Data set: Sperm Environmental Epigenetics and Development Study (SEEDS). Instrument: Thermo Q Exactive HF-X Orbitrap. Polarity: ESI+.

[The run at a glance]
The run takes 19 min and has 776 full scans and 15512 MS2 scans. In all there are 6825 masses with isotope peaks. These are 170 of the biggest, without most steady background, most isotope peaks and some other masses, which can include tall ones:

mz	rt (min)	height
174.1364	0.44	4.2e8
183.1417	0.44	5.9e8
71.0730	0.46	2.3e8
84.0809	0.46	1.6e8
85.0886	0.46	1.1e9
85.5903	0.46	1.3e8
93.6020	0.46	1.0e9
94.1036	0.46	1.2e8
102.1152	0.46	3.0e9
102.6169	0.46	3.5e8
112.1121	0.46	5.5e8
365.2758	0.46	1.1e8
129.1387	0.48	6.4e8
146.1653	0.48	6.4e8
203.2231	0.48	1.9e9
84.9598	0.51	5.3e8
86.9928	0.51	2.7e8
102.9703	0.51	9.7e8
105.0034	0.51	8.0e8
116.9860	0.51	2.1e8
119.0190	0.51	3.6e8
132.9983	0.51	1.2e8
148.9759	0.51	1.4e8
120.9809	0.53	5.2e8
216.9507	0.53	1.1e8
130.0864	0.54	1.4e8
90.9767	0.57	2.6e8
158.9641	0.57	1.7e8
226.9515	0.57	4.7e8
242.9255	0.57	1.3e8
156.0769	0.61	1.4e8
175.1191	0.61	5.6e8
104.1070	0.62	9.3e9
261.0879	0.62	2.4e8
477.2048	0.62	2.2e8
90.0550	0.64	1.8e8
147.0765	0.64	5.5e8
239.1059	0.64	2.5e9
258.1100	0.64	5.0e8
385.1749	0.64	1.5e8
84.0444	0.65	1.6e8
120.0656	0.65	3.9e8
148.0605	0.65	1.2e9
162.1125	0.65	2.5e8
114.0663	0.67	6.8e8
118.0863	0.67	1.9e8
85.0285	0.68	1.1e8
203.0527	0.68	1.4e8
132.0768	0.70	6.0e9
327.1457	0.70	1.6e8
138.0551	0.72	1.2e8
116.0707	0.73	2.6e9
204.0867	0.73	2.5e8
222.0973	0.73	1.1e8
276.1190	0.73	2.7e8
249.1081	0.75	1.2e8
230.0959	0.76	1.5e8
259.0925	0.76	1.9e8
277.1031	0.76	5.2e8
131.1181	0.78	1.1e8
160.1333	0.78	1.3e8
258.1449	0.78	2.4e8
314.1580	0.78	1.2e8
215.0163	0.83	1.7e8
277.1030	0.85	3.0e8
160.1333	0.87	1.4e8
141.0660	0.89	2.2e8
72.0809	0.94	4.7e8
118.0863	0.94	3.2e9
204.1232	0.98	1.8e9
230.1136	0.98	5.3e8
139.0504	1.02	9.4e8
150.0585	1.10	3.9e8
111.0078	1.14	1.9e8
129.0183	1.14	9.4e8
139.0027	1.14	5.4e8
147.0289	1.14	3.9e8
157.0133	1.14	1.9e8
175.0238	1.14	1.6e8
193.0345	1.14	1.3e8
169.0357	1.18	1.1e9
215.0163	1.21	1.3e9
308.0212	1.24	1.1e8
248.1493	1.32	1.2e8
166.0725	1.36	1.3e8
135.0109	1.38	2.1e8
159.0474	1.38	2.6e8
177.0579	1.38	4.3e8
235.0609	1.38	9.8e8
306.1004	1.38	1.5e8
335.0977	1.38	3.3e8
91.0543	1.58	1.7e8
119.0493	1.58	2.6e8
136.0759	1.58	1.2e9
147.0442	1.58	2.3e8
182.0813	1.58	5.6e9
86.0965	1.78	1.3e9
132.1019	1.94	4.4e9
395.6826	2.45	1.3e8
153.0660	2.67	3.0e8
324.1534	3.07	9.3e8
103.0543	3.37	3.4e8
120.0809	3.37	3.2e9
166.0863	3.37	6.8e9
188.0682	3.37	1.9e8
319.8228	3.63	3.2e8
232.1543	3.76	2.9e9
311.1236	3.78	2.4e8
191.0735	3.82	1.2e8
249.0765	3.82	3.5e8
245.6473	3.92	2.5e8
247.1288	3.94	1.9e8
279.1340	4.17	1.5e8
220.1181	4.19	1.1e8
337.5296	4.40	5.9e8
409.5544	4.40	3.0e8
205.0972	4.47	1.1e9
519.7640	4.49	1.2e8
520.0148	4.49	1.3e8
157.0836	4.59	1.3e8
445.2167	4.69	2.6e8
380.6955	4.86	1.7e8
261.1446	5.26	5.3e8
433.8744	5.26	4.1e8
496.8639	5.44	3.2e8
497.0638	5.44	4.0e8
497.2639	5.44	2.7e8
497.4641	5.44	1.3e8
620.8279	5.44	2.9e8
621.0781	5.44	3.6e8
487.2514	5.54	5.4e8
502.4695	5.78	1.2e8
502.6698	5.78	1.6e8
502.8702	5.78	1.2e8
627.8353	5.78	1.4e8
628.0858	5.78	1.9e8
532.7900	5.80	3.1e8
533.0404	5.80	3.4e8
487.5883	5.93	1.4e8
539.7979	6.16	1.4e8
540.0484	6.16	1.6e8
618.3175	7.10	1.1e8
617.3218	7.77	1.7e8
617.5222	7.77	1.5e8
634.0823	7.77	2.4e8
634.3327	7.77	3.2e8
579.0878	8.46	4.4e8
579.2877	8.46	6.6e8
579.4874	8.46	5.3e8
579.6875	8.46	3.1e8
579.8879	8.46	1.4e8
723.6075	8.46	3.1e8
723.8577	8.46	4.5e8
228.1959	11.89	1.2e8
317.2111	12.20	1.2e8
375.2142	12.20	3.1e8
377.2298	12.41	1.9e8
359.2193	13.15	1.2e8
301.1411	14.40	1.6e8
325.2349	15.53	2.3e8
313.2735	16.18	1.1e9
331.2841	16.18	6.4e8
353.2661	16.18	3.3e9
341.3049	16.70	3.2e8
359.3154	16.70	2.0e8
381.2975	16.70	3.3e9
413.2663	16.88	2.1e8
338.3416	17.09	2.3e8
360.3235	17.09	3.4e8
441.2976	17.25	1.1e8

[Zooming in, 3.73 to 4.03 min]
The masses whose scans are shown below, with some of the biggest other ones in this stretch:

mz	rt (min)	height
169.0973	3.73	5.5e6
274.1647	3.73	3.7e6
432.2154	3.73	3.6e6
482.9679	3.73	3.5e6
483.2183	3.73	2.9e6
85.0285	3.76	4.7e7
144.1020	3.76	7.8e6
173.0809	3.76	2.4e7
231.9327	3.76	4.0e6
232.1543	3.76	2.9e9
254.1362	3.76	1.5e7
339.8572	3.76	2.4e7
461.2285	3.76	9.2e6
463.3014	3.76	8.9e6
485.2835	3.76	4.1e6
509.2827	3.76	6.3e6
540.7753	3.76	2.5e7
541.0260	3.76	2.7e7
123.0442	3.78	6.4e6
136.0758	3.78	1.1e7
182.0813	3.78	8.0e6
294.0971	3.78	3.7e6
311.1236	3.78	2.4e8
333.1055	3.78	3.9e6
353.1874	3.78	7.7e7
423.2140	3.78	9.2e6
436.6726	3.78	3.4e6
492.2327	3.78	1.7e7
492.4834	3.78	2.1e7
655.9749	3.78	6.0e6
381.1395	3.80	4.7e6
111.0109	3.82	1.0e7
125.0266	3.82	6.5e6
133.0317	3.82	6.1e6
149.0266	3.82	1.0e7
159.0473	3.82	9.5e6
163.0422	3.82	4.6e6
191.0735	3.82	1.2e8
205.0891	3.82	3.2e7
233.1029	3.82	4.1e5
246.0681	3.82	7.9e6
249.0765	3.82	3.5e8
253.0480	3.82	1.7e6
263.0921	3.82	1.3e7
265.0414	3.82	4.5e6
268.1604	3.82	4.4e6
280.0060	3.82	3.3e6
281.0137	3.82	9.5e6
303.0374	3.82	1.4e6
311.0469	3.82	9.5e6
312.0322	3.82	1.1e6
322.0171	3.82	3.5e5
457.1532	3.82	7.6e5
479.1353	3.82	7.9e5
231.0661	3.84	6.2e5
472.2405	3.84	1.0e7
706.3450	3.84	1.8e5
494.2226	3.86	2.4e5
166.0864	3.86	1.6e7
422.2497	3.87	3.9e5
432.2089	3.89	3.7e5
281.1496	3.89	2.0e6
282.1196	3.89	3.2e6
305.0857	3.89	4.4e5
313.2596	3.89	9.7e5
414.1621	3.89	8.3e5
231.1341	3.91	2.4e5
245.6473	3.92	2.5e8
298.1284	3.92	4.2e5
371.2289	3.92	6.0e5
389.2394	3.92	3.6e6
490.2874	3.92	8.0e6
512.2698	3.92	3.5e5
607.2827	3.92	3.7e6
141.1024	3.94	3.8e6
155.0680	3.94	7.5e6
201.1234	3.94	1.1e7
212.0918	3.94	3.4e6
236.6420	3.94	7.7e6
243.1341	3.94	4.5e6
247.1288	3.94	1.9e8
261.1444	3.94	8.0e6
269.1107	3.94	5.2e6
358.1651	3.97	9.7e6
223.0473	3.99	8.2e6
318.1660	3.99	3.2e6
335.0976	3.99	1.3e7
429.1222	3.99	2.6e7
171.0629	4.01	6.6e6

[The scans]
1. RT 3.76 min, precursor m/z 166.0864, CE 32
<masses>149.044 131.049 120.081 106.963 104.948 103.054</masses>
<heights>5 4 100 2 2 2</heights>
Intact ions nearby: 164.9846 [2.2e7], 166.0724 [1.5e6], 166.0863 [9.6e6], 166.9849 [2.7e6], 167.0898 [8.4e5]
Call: [M+H]+ of C9H11NO2; probably Phenylalanine, NC(Cc1ccccc1)C(=O)O or a near isomer. Class: Carboxylic acids and derivatives.
Ranked candidates for C9H11NO2 [M+H]+:
  Phenylalanine, NC(Cc1ccccc1)C(=O)O: 0.46
  other: 0.54
Assigned peaks:
  120.081 = C8H10N+

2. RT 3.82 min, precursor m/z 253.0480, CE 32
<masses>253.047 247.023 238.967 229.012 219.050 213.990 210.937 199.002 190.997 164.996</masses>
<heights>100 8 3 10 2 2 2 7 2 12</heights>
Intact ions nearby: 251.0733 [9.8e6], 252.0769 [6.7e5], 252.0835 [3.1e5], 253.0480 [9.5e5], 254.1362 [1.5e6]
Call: Best ion formula, uncertain: C13H10NaO4+. This ion alone may not settle the call.

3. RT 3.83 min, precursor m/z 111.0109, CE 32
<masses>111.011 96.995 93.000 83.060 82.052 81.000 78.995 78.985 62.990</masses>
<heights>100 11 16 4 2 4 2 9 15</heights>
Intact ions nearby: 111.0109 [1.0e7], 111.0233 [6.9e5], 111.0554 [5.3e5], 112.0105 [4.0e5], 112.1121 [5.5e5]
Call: Likely formula C2H6O3S ([M+H]+, ion C2H7O3S+).
Assigned peaks:
  62.990 = CH3OS+
  78.985 = CH3O2S+
  81.000 = CH5O2S+
  93.000 = C2H5O2S+
  96.995 = CH5O3S+
  111.011 = precursor

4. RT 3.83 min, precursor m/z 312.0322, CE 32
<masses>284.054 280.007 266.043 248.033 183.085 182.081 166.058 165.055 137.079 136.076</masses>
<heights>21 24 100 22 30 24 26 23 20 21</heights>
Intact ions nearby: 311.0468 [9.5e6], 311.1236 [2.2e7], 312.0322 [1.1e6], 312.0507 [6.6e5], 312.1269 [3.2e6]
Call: Unknown. The spectrum may be mixed.

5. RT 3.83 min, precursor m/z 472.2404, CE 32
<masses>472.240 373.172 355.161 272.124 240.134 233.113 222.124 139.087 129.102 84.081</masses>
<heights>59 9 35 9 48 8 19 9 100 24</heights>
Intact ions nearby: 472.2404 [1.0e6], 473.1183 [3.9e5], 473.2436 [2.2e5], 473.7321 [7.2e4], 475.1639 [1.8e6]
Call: Likely formula C20H33N5O8 ([M+H]+, ion C20H34N5O8+).
Ranked candidates for C20H35N5O9 [M+H-H2O]+:
  CC(C)C(NC(=O)C(CC(=O)O)NC(=O)C(CCCCN)NC(=O)C(N)CCC(=O)O)C(=O)O (in silico): 0.15
  other: 0.85
Assigned peaks:
  84.081 = C5H10N+
  129.102 = C6H13N2O+
  139.087 = C7H11N2O+
  222.124 = C11H16N3O2+
  233.113 = C9H17N2O5+
  240.134 = C11H18N3O3+
  272.124 = C11H18N3O5+
  355.161 = C15H23N4O6+
  373.172 = C15H25N4O7+
  472.240 = precursor

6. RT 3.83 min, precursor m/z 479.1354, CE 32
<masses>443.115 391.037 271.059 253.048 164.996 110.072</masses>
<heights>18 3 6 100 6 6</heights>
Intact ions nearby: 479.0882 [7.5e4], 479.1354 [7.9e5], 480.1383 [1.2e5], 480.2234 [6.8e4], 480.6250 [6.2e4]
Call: Mass differences fit 2 H2O to 443.115. Small ions: 110.072 C5H8N3+.

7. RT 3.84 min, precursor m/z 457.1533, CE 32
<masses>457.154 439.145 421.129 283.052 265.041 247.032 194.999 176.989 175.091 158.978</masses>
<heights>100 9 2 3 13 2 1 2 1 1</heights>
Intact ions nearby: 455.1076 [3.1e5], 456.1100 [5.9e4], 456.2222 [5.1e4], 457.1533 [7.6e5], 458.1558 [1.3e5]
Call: Unknown.

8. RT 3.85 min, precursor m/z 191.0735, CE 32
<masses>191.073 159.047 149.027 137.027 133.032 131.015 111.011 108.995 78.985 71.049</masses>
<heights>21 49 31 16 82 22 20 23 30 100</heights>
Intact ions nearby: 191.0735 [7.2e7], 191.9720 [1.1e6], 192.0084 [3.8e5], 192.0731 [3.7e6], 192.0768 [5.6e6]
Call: Formula only (level 4): ion C8H15O3S+; adduct uncertain.
Assigned peaks:
  71.049 = C4H7O+
  78.985 = CH3O2S+
  108.995 = C2H5O3S+
  111.011 = C2H7O3S+
  131.015 = C5H7O2S+
  133.032 = C5H9O2S+
  137.027 = C4H9O3S+
  149.027 = C5H9O3S+
  159.047 = C7H11O2S+
  191.073 = precursor

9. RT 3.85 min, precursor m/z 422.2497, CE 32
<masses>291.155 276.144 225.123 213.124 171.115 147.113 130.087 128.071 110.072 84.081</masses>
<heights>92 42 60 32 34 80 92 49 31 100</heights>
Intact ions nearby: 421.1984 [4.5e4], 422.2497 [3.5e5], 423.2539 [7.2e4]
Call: Likely formula C18H35N3O8 ([M+H]+, ion C18H36N3O8+). Class: Carboxylic acids and derivatives.
Assigned peaks:
  84.081 = C5H10N+
  110.072 = C5H8N3+
  128.071 = C6H10NO2+
  130.087 = C6H12NO2+
  147.113 = C6H15N2O2+
  213.124 = C10H17N2O3+
  225.123 = C11H17N2O3+
  276.144 = C12H22NO6+
  291.155 = C12H23N2O6+

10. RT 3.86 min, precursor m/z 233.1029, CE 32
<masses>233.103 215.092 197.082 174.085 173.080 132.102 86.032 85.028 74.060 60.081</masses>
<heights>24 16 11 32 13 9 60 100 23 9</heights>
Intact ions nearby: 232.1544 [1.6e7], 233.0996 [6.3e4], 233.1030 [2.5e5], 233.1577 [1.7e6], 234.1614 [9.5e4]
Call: Small ions: 85.028 C4H5O2+, 74.060 C3H8NO+, 60.081 C3H10N+. Possible markers: 85.028 (the acylcarnitine marker). The spectrum may be mixed.

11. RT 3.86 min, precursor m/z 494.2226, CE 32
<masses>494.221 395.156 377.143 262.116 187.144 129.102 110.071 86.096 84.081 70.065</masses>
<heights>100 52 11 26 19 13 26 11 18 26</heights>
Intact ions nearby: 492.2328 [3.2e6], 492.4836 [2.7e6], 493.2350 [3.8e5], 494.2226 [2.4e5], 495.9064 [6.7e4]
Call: Likely formula C20H33N5O8 ([M+Na]+, ion C20H33N5NaO8+).
Ranked candidates for C20H33N5O8 [M+Na]+:
  CC(C)C(NC(=O)C(CC(=O)O)NC(=O)C(CCCCN)NC(=O)C1CCC(=O)N1)C(=O)O (in silico): 0.13
  other: 0.87
Assigned peaks:
  70.065 = C4H8N+
  84.081 = C5H10N+
  86.096 = C5H12N+
  110.071 = C5H8N3+
  129.102 = C6H13N2O+
  187.144 = C9H19N2O2+
  262.116 = C11H17N3NaO3+
  377.143 = C15H22N4NaO6+
  395.156 = C17H23N4O7+
  494.221 = precursor

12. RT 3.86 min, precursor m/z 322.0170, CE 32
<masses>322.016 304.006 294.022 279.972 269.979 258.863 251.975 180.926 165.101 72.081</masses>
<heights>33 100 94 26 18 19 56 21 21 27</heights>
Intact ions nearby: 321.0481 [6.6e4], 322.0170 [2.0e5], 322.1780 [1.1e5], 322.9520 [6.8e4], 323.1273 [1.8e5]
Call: Mass differences fit H2O to 304.006, CO to 294.022. Small ions: 72.081 C4H10N+.

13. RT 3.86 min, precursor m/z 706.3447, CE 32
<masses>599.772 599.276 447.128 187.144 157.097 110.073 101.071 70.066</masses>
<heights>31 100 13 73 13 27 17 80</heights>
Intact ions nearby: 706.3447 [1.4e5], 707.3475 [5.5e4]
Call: Small ions: 157.097 C7H13N2O2+, 101.071 C4H9N2O+, 70.066 C4H8N+. Possible markers: 70.066 (proline immonium).

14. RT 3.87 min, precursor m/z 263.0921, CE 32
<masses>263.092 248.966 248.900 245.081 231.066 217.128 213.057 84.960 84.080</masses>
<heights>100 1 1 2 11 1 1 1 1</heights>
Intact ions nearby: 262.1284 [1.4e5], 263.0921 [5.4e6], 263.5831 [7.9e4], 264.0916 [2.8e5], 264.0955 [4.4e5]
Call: Mass differences fit H2O to 245.081, CH4O to 231.066. Formula candidates: C14H15O5+, score 0.64. Under C14H15O5+: assigned product ions: 245.081 C14H13O4+, 231.066 C13H11O4+.

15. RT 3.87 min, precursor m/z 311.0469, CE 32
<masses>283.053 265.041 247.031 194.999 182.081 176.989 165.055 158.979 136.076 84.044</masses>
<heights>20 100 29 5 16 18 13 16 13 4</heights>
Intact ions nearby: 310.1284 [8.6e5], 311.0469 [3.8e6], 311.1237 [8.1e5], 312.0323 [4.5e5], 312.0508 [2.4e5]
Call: Mass differences fit CO to 283.053, CH2O2 to 265.041, CH2O2 + H2O to 247.031.

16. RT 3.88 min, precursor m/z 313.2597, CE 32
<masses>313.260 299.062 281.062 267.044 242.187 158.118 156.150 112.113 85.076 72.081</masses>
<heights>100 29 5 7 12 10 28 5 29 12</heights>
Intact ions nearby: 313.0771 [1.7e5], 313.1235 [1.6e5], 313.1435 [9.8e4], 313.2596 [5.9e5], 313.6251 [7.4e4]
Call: Small ions: 158.118 C8H16NO2+, 156.150 C8H18N3+, 112.113 C7H14N+, 85.076 C4H9N2+, 72.081 C4H10N+. The spectrum may be mixed.

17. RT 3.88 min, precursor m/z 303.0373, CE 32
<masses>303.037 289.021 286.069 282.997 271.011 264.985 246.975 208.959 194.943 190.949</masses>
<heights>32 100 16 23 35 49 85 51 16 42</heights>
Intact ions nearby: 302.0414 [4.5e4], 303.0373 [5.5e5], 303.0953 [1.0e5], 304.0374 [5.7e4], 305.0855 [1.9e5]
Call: Mass differences fit CH4O to 271.011, C4H8 to 246.975. Formula candidates: C10H12N2O7P+, score 0.15.

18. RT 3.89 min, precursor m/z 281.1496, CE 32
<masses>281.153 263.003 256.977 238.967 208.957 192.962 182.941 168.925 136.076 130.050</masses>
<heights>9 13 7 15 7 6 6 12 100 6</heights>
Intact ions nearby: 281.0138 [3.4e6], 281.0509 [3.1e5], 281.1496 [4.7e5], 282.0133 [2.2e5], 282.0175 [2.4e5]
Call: Likely formula C14H20N2O4 ([M+H]+, ion C14H21N2O4+). Class: Carboxylic acids and derivatives. The spectrum may be mixed.
Assigned peaks:
  130.050 = C5H8NO3+
  136.076 = C8H10NO+
  281.153 = precursor

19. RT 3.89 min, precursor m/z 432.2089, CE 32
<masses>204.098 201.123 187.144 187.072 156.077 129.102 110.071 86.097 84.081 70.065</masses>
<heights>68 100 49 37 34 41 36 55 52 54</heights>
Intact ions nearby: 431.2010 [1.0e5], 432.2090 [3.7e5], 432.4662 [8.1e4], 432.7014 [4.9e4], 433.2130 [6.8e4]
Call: Likely formula C17H29N5O8 ([M+H]+, ion C17H30N5O8+). Class: Polypeptides.
Assigned peaks:
  70.065 = C4H8N+
  84.081 = C5H10N+
  86.097 = C5H12N+
  110.071 = C5H8N3+
  129.102 = C6H13N2O+
  156.077 = C6H10N3O2+
  187.072 = C7H11N2O4+
  187.144 = C9H19N2O2+
  201.123 = C9H17N2O3+
  204.098 = C7H14N3O4+

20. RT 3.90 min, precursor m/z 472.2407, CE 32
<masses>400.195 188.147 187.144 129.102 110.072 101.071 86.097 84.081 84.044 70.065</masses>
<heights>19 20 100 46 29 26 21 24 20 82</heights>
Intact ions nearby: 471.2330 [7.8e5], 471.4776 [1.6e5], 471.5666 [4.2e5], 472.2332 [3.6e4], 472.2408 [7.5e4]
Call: Likely formula C20H33N5O8 ([M+H]+, ion C20H34N5O8+). This scan alone may not settle the call. The spectrum may be mixed.
Ranked candidates for C20H35N5O9 [M+H-H2O]+:
  CC(C)C(NC(=O)C(CC(=O)O)NC(=O)C(CCCCN)NC(=O)C(N)CCC(=O)O)C(=O)O (in silico): 0.14
  other: 0.86
Assigned peaks:
  70.065 = C4H8N+
  84.044 = C4H6NO+
  84.081 = C5H10N+
  86.097 = C5H12N+
  101.071 = C4H9N2O+
  110.072 = C5H8N3+
  129.102 = C6H13N2O+
  187.144 = C9H19N2O2+
  400.195 = C17H28N4O7+•

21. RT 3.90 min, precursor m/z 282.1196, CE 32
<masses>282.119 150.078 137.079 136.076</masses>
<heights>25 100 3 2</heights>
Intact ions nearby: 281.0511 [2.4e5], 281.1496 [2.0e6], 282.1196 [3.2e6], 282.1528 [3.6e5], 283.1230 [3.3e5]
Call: Ion formula C11H16N5O4+; adduct and structure open. Class: Purine nucleosides.
Assigned peaks:
  150.078 = C6H8N5+
  282.119 = precursor

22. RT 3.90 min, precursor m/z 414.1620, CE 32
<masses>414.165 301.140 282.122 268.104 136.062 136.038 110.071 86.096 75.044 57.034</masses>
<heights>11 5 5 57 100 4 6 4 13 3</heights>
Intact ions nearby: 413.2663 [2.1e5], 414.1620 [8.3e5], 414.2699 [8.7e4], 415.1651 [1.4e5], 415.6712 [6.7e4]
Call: Mass differences fit C6H10O4 to 268.104. Formula candidates: C16H24N5O8+, score 0.56. The first would be C16H23N5O8 as [M+H]+. Under C16H24N5O8+: fragment formulas: 301.140 C13H21N2O6+, 268.104 C10H14N5O4+, 136.062 C5H6N5+, 110.071 C5H8N3+, 75.044 C3H7O2+.

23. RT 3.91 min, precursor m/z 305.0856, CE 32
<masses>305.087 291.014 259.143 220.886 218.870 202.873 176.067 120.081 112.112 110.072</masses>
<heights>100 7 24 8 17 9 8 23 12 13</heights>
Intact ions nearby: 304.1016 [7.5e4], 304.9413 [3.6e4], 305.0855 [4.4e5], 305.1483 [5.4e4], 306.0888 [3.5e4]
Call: Ion formula C11H14N4NaO5+; adduct and structure open. This ion alone may not settle the call.

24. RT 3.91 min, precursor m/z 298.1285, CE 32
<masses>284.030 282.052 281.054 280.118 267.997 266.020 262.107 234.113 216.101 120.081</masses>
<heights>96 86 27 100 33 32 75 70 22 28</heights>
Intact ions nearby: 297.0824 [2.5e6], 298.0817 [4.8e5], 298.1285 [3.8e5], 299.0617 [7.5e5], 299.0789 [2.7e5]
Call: Best ion formula, uncertain: C14H20NO6+. The spectrum may be mixed.

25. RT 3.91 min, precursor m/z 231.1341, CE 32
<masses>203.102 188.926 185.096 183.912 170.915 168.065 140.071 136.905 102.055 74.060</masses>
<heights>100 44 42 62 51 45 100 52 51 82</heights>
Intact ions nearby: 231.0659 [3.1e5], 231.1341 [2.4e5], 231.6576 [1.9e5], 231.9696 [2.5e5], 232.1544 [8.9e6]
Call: Best ion formula, uncertain: C10H19N2O4+. Class: Carboxylic acids and derivatives. The spectrum may be mixed.
Assigned peaks:
  74.060 = C3H8NO+
  102.055 = C4H8NO2+
  140.071 = C7H10NO2+
  168.065 = C8H10NO3+
  203.102 = C8H15N2O4+

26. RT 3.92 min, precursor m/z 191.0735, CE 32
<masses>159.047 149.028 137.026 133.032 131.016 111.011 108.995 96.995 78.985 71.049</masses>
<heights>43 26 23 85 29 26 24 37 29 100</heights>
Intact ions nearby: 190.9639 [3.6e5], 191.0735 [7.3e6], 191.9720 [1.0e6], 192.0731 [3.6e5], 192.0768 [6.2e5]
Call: Mass differences fit CH4O to 159.047, C3H6 to 149.028. Small ions: 71.049 C4H7O+.

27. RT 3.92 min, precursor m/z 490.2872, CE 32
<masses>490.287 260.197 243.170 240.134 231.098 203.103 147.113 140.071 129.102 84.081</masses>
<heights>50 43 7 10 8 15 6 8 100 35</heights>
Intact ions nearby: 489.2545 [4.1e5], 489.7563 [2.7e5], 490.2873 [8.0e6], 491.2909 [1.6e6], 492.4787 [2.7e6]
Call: Likely formula C21H39N5O8 ([M+H]+, ion C21H40N5O8+).
Ranked candidates for C21H39N5O8 [M+H]+:
  CC(C)CC(NC(=O)C(CCCCN)NC(=O)C(CCC(=O)O)NC(=O)C(N)C(C)O)C(=O)O (in silico): 0.10
  CCC(C)C(NC(=O)C(CCCCN)NC(=O)C(CCC(=O)O)NC(=O)C(N)C(C)O)C(=O)O (in silico): 0.03
  other: 0.87
Assigned peaks:
  84.081 = C5H10N+
  129.102 = C6H13N2O+
  140.071 = C7H10NO2+
  147.113 = C6H15N2O2+
  203.103 = C8H15N2O4+
  231.098 = C9H15N2O5+
  240.134 = C11H18N3O3+
  243.170 = C12H23N2O3+
  260.197 = C12H26N3O3+
  490.287 = precursor

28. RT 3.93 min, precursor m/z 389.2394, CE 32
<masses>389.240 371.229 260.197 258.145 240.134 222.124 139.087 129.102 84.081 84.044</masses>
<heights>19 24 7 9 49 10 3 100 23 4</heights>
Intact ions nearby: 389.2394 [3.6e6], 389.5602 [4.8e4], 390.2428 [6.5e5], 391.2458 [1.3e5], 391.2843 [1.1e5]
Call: [M+H]+ of C17H32N4O6; a weak lead is Glu-Lys-Leu, CC(C)CC(NC(=O)C(CCCCN)NC(=O)C(N)CCC(=O)O)C(=O)O or something close to it. Class: Polypeptides.
Ranked candidates for C17H32N4O6 [M+H]+:
  Glu-Lys-Leu, CC(C)CC(NC(=O)C(CCCCN)NC(=O)C(N)CCC(=O)O)C(=O)O: 0.09
  Glu-Lys-Ile, CCC(C)C(NC(=O)C(CCCCN)NC(=O)C(N)CCC(=O)O)C(=O)O: 0.05
  other: 0.86
Assigned peaks:
  84.081 = C5H10N+
  129.102 = C6H13N2O+
  240.134 = C11H18N3O3+
  258.145 = C11H20N3O4+
  260.197 = C12H26N3O3+
  371.229 = C17H31N4O5+
  389.240 = precursor

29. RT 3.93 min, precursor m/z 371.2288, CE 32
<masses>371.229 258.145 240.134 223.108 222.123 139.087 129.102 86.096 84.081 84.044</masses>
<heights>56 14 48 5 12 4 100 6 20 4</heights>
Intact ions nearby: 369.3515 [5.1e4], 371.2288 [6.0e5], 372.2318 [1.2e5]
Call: Comes out with scan 28, and together they fit one molecule, C17H32N4O6, as [M+H]+ there and [M+H-H2O]+ here. That would make the ion C17H31N4O5+.
Assigned peaks:
  84.081 = C5H10N+
  86.096 = C5H12N+
  129.102 = C6H13N2O+
  222.123 = C11H16N3O2+
  223.108 = C11H15N2O3+
  240.134 = C11H18N3O3+
  258.145 = C11H20N3O4+
  371.229 = precursor

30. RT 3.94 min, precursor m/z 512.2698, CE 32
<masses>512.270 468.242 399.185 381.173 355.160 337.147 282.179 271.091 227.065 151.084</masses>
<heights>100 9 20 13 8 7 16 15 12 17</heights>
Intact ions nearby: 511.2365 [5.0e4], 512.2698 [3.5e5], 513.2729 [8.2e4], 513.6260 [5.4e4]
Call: Comes out with scan 27, and the two masses fit one molecule, C21H39N5O8, as [M+H]+ there and [M+Na]+ here. That would make the ion C21H39N5NaO8+.
Assigned peaks:
  151.084 = C6H12N2NaO+
  271.091 = C9H16N2NaO6+
  282.179 = C12H25N3NaO3+
  355.160 = C13H24N4NaO6+
  399.185 = C15H28N4NaO7+
  468.242 = C19H35N5NaO7+
  512.270 = precursor

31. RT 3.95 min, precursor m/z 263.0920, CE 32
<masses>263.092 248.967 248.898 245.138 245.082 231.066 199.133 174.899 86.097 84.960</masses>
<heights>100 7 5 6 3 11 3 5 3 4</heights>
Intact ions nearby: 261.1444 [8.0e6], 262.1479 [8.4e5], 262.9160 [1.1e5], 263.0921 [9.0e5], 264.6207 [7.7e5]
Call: Mass differences fit H2O to 245.082, CH4O to 231.066. Small ions: 86.097 C5H12N+. Possible markers: 86.097 (leucine or isoleucine immonium).

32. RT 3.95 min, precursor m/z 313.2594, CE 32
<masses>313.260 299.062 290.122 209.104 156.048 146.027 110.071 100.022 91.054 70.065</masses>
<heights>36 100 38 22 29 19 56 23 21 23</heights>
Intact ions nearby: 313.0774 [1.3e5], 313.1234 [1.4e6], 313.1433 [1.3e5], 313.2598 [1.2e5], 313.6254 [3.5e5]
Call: Small ions: 110.071 C5H8N3+, 91.054 C7H7+, 70.065 C4H8N+. Possible markers: 110.071 (histidine immonium), 91.054 (benzyl or tropylium), 70.065 (proline immonium). The spectrum may be mixed.

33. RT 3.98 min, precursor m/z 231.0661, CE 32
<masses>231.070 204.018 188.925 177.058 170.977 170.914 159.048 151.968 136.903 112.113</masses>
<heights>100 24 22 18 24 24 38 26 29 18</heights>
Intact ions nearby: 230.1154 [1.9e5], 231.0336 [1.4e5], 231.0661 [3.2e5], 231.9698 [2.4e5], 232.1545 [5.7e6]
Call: Not annotated. The spectrum may be mixed.

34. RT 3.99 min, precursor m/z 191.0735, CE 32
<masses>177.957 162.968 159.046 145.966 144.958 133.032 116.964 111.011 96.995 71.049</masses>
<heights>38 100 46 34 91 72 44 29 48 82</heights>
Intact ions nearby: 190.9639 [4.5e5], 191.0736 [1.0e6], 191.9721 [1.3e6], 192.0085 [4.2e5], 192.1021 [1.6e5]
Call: Mass differences fit CH4O to 159.046. Small ions: 71.049 C4H7O+.

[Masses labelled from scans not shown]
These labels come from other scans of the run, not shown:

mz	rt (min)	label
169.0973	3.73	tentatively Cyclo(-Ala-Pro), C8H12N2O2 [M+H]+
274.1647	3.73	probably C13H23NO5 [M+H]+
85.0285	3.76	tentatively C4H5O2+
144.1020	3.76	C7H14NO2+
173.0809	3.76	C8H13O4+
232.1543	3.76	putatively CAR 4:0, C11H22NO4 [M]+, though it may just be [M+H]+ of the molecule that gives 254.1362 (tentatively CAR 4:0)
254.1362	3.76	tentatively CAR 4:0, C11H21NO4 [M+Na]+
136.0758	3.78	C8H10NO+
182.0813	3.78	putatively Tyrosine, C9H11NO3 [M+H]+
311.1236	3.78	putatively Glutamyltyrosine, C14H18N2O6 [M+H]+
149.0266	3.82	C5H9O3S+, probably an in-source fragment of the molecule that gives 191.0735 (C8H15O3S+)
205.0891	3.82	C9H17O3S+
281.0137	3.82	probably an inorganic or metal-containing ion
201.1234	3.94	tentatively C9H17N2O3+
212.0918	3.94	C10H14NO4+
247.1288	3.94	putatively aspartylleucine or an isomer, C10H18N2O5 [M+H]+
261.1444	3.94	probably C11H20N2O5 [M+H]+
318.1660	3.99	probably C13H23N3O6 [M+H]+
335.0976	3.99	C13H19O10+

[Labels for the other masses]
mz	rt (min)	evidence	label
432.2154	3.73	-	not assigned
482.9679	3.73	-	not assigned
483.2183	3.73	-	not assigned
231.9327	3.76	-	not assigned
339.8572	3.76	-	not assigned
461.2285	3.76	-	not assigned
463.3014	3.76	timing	probably [2M+H]+ of the molecule that gives 254.1362 (tentatively CAR 4:0)
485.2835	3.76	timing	probably [2M+Na]+ of the molecule that gives 254.1362 (tentatively CAR 4:0)
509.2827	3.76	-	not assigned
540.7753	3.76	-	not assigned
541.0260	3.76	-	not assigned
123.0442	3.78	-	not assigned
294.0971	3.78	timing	probably [M+H-NH3]+ of the molecule that gives 311.1236 (putatively Glutamyltyrosine)
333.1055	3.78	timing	probably [M+Na]+ of the molecule that gives 311.1236 (putatively Glutamyltyrosine)
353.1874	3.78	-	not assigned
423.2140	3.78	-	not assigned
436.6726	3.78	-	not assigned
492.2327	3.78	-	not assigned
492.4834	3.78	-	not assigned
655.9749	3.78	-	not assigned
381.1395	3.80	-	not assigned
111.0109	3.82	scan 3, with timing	C2H7O3S+, probably an in-source fragment of the molecule that gives 191.0735 (C8H15O3S+)
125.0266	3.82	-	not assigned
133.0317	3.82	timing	probably an in-source fragment of the molecule that gives 191.0735 (C8H15O3S+)
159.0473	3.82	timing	probably an in-source fragment of the molecule that gives 191.0735 (C8H15O3S+)
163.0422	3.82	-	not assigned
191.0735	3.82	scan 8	C8H15O3S+
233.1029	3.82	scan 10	not assigned
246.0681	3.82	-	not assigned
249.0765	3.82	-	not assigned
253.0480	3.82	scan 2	tentatively C13H10NaO4+
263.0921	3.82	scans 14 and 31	not assigned
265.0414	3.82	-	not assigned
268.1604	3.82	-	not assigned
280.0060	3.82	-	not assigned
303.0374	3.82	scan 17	not assigned
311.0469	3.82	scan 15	not assigned
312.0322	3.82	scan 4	not assigned
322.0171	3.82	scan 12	not assigned
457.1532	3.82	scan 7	not assigned
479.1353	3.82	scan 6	not assigned
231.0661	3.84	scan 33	not assigned
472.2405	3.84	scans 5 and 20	probably C20H33N5O8 [M+H]+
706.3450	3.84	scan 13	not assigned
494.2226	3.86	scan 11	probably C20H33N5O8 [M+Na]+
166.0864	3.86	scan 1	likely Phenylalanine or an isomer, C9H11NO2 [M+H]+
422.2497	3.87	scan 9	probably C18H35N3O8 [M+H]+
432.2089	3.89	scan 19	probably C17H29N5O8 [M+H]+
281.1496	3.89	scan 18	probably C14H20N2O4 [M+H]+ (the spectrum may be mixed)
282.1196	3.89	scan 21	C11H16N5O4+
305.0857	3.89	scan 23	probably C11H14N4NaO5+
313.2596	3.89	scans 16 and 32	not assigned
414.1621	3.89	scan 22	not assigned
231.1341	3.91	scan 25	tentatively C10H19N2O4+ (the spectrum may be mixed)
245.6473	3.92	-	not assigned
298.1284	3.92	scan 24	tentatively C14H20NO6+ (the spectrum may be mixed)
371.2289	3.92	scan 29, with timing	probably [M+H-H2O]+ of the molecule that gives 389.2394 (tentatively Glu-Lys-Leu or an isomer)
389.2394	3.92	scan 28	tentatively Glu-Lys-Leu or an isomer, C17H32N4O6 [M+H]+
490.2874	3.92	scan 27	probably C21H39N5O8 [M+H]+
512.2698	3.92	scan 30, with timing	probably [M+Na]+ of the molecule that gives 490.2874 (C21H39N5O8)
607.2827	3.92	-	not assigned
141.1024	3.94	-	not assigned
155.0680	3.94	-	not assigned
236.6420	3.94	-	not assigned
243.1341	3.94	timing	probably [M+H-H2O]+ of the molecule that gives 261.1444 (C11H20N2O5)
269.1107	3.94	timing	probably [M+Na]+ of the molecule that gives 247.1288 (putatively aspartylleucine or an isomer)
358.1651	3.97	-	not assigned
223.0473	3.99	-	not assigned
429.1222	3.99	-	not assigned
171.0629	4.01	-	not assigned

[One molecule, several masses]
- At 3.76 min, 3 masses probably come from one molecule, tentatively CAR 4:0 (C11H21NO4): 254.1362 [M+Na]+, 463.3014 [2M+H]+ and 485.2835 [2M+Na]+.
- At 3.78 min, 3 masses probably come from one molecule, putatively Glutamyltyrosine (C14H18N2O6): 311.1236 [M+H]+, 333.1055 [M+Na]+ and 294.0971 [M+H-NH3]+.
- At 3.92 min, 2 masses probably come from one molecule, tentatively Glu-Lys-Leu or an isomer (C17H32N4O6): 389.2394 [M+H]+ and 371.2289 [M+H-H2O]+.
- At 3.92 min, 2 masses probably come from one molecule, C21H39N5O8: 490.2874 [M+H]+ and 512.2698 [M+Na]+.
- At 3.94 min, 2 masses probably come from one molecule, putatively aspartylleucine or an isomer (C10H18N2O5): 247.1288 [M+H]+ and 269.1107 [M+Na]+.
- At 3.94 min, 2 masses probably come from one molecule, C11H20N2O5: 261.1444 [M+H]+ and 243.1341 [M+H-H2O]+.